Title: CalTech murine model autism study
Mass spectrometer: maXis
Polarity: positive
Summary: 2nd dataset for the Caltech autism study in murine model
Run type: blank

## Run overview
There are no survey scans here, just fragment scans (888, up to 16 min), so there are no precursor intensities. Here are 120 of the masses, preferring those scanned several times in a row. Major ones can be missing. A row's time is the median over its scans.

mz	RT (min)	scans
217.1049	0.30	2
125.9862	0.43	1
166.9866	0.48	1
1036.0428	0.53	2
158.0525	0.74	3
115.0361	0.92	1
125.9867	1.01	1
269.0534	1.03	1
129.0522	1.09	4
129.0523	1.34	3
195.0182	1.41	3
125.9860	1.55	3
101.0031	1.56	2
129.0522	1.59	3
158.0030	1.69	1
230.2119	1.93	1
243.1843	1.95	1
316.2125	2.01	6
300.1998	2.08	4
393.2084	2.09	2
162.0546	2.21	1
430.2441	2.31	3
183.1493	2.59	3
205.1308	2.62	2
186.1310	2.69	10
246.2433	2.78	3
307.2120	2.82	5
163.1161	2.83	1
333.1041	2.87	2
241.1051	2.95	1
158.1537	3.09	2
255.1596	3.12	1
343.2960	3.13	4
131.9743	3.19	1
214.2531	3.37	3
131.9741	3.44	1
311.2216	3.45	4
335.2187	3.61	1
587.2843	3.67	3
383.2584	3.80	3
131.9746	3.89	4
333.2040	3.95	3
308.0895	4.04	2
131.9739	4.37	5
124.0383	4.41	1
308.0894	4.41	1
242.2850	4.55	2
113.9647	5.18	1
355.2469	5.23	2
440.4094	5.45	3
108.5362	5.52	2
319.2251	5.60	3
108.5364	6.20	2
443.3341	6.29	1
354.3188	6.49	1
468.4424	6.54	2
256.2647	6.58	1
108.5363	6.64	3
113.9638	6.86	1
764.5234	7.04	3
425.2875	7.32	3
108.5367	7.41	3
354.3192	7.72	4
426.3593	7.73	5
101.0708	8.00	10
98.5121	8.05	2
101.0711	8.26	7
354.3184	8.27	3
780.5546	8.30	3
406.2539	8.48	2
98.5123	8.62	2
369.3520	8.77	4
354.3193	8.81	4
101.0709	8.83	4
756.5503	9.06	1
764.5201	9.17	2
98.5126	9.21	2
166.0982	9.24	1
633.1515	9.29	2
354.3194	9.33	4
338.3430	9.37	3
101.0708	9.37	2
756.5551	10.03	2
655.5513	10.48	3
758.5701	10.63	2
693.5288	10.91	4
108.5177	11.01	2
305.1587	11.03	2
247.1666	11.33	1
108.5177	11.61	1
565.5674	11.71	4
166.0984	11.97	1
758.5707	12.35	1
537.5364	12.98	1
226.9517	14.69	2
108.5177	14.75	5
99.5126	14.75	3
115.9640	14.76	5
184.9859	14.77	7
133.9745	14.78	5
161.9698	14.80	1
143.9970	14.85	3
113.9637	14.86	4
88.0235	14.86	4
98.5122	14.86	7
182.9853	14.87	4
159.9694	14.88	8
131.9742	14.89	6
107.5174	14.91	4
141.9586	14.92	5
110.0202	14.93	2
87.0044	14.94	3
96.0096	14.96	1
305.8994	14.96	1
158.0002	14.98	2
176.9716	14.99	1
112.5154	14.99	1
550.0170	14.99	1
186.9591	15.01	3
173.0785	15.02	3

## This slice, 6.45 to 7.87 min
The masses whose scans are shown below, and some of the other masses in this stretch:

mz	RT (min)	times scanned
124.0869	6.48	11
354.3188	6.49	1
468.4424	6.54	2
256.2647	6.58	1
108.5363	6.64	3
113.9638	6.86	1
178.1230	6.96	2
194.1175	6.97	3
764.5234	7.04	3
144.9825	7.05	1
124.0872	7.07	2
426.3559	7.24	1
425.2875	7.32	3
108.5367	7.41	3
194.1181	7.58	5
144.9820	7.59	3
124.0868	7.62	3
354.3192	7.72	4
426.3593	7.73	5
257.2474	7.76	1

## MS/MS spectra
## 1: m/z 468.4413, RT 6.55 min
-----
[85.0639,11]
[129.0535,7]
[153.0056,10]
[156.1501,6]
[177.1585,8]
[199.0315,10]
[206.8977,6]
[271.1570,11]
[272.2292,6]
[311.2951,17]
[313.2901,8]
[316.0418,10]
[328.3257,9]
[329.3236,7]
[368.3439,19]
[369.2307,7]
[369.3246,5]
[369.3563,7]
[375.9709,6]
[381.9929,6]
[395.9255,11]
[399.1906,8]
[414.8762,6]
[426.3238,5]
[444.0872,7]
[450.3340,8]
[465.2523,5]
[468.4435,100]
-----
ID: Ion formula probably C29H58NO3+.

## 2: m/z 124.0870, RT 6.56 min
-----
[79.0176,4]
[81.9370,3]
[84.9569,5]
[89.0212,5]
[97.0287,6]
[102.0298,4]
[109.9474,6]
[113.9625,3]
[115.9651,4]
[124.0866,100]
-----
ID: Composition C6H10N3+; not identified further. A better scan would help confirm this.

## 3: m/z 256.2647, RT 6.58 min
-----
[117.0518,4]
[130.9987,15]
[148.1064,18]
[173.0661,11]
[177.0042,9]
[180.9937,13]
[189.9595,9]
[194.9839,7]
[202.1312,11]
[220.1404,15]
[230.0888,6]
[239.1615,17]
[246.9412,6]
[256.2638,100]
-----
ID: Ion formula probably C16H34NO+. A better scan would help confirm this.

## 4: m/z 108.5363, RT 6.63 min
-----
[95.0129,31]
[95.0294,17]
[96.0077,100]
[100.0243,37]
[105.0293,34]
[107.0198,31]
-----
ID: No annotation.

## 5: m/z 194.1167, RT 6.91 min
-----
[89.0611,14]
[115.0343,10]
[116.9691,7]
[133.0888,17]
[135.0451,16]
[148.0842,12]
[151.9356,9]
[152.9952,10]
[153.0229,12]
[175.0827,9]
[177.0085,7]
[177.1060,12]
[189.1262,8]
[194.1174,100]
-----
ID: Ion formula probably C11H16NO2+. A better scan would help confirm this.

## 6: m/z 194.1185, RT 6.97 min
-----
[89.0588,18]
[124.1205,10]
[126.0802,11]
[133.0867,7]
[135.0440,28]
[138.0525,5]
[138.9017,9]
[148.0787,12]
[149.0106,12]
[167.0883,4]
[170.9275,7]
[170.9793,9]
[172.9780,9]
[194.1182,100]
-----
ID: Ion formula probably C11H16NO2+. A better scan would help confirm this.

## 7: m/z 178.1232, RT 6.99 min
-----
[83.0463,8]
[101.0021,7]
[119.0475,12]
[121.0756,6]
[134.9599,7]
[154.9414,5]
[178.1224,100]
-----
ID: Ion formula probably C11H16NO+. A better scan would help confirm this.

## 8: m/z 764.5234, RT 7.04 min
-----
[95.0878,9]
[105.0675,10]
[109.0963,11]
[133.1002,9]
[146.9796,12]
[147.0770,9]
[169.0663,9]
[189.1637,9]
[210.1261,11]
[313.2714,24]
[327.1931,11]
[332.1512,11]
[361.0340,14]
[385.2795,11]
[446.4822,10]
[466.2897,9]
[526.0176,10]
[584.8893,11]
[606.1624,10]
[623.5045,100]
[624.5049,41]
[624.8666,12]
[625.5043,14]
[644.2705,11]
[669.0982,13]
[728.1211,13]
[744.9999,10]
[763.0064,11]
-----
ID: Likely the lipid PE 38:6 (C43H74NO8P, [M+H]+). Confidence 0.74.
Assigned peaks: 133.1002 = C10H13+ | 189.1637 = C14H21+ | 313.2714 = C19H37O3+ | 332.1512 = C18H22NO5+ | 466.2897 = C22H45NO7P+ | 623.5045 = C41H67O4+

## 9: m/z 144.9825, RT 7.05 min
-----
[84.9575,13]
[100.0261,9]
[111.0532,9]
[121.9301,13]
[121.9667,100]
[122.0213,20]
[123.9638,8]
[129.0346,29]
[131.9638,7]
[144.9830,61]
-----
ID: Likely inorganic or metal-containing ion. A better scan would help confirm this. Confidence 0.69.

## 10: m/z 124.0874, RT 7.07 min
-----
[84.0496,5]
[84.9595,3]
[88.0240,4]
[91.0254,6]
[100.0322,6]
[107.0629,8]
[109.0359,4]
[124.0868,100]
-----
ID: Ion formula probably C6H10N3+. A better scan would help confirm this.

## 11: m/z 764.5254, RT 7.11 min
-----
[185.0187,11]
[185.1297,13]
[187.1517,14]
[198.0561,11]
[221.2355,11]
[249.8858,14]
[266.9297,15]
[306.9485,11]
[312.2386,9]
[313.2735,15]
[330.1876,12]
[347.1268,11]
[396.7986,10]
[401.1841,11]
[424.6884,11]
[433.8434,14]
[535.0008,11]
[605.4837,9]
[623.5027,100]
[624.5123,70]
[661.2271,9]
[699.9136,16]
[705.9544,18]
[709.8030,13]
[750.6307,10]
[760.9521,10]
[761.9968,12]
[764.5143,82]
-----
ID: Fragments are those of a phosphatidylethanolamine. Mass fits PE 38:6, C43H74NO8P, as [M+H]+.
Assigned peaks: 198.0561 = C12H8NO2+ | 313.2735 = C19H37O3+ | 401.1841 = C23H30O4P+ | 623.5027 = C41H67O4+ | 624.5123 = C37H71NO4P+ | 764.5143 = C43H75NO8P+ precursor

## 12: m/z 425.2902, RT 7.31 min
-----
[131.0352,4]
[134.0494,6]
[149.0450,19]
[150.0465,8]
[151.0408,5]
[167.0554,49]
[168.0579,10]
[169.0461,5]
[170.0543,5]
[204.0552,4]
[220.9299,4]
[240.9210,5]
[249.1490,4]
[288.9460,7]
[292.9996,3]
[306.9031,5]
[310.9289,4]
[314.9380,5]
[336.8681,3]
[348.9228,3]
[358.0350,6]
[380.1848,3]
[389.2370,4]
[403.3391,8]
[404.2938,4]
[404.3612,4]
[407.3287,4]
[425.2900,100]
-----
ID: Ion formula probably C22H42NaO6+. Another ion of the same compound would help confirm this. Confidence 0.57.
Assigned peaks: 149.0450 = C5H9O5+ | 167.0554 = C5H11O6+ | 169.0461 = C6H10NaO4+ | 425.2900 = C22H42NaO6+ precursor

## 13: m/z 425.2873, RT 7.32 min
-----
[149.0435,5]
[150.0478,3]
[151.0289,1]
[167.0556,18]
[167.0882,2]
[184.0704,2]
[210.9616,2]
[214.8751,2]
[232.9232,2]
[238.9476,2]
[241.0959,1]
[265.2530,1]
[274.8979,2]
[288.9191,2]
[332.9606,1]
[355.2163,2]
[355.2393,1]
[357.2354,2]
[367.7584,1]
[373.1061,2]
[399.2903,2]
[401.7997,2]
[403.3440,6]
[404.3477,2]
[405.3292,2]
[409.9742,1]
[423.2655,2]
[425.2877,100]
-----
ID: Tentatively Triethylene glycol bis(2-ethylhexanoate), CCCCC(CC)C(=O)OCCOCCOCCOC(=O)C(CC)CCCC or a related isomer (C22H42O6, [M+Na]+). Another ion of the same compound would help confirm this. Confidence 0.52.
Assigned peaks: 149.0435 = C5H9O5+ | 167.0556 = C5H11O6+ | 265.2530 = C18H33O+ | 425.2877 = C22H42NaO6+ precursor

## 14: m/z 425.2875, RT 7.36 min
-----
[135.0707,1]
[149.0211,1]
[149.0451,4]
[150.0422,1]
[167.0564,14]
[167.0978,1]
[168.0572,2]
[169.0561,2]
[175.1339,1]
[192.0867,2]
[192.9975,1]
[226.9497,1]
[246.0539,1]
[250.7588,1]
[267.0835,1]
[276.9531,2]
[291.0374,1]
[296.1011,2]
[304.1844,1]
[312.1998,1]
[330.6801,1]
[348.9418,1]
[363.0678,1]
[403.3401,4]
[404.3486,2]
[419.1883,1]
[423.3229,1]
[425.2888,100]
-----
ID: Ion formula probably C22H42NaO6+. Another ion of the same compound would help confirm this.

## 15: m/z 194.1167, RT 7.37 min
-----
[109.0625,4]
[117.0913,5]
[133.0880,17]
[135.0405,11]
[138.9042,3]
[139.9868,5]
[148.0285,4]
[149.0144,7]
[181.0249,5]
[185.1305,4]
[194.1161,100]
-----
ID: Ion formula probably C11H16NO2+.

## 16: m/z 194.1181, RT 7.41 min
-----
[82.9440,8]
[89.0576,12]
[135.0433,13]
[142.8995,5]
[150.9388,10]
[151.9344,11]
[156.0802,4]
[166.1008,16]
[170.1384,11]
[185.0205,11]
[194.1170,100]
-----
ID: Composition C11H16NO2+; not identified further. A better scan would help confirm this.

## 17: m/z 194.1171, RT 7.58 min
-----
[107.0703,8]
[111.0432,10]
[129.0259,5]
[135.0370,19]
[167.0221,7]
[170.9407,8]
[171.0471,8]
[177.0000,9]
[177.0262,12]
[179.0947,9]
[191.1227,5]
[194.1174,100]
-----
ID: Ion formula probably C11H16NO2+.

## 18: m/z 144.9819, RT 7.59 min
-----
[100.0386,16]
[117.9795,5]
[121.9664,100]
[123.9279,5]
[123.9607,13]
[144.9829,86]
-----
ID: Likely inorganic or metal-containing ion. A better scan would help confirm this. Confidence 0.61.

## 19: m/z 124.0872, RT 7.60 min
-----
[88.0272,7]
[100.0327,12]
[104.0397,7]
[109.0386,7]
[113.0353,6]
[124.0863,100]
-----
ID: Ion formula probably C6H10N3+. A better scan would help confirm this.

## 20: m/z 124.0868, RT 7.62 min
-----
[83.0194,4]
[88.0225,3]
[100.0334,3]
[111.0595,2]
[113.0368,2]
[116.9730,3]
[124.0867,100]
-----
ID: Ion formula probably C6H10N3+. A better scan would help confirm this.

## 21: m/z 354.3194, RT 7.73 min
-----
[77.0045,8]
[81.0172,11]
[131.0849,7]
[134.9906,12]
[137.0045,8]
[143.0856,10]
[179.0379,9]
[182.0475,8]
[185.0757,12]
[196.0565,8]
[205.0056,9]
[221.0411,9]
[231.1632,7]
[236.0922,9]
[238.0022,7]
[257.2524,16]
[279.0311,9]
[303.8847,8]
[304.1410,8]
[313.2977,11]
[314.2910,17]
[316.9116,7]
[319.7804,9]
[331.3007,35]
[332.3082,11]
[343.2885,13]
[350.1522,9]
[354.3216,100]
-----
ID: By mass alone: 143.0856 C11H11+, 131.0849 C10H11+.

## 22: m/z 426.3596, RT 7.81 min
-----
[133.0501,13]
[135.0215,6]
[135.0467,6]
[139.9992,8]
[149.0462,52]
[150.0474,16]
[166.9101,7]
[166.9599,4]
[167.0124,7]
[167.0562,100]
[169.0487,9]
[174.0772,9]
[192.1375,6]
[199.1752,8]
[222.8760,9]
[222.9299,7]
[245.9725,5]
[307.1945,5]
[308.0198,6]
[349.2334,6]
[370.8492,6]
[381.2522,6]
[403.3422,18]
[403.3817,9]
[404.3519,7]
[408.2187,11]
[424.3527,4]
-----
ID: Ion formula probably C25H48NO4+. A better scan would help confirm this.

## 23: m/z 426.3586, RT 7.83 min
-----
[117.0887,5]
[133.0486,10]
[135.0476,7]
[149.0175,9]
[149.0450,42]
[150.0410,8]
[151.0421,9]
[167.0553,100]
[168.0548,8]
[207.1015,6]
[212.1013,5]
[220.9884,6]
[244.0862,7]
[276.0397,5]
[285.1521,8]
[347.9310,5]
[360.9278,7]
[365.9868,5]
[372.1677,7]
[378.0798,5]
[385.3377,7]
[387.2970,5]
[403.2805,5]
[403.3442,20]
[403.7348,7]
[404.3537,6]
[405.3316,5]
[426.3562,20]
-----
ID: Composition C25H48NO4+; not identified further. A better scan would help confirm this. Some main peaks are unassigned, so the spectrum may be mixed.

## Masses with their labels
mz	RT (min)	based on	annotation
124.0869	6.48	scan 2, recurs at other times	probably C6H10N3+ (perhaps background, or a peak's tail)
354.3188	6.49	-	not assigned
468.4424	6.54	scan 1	tentatively C29H58NO3+
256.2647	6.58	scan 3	tentatively C16H34NO+
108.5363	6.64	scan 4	not assigned
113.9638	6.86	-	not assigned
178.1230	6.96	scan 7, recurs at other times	tentatively C11H16NO+ (perhaps background, or a peak's tail)
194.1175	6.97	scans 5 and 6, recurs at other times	tentatively C11H16NO2+ (perhaps background, or a peak's tail)
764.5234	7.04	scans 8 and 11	likely PE 38:6, C43H74NO8P [M+H]+
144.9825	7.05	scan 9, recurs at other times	probably an inorganic or metal-containing ion (perhaps background, or a peak's tail)
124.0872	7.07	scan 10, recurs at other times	tentatively C6H10N3+ (perhaps background, or a peak's tail)
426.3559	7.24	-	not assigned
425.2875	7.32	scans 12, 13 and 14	tentatively Triethylene glycol bis(2-ethylhexanoate) or an isomer, C22H42O6 [M+Na]+, usually a lab contaminant
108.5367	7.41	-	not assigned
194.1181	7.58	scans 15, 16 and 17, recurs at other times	tentatively C11H16NO2+ (perhaps background, or a peak's tail)
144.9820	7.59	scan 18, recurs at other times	probably an inorganic or metal-containing ion (perhaps background, or a peak's tail)
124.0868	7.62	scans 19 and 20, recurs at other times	tentatively C6H10N3+ (perhaps background, or a peak's tail)
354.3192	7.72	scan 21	not assigned
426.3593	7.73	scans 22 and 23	tentatively C25H48NO4+
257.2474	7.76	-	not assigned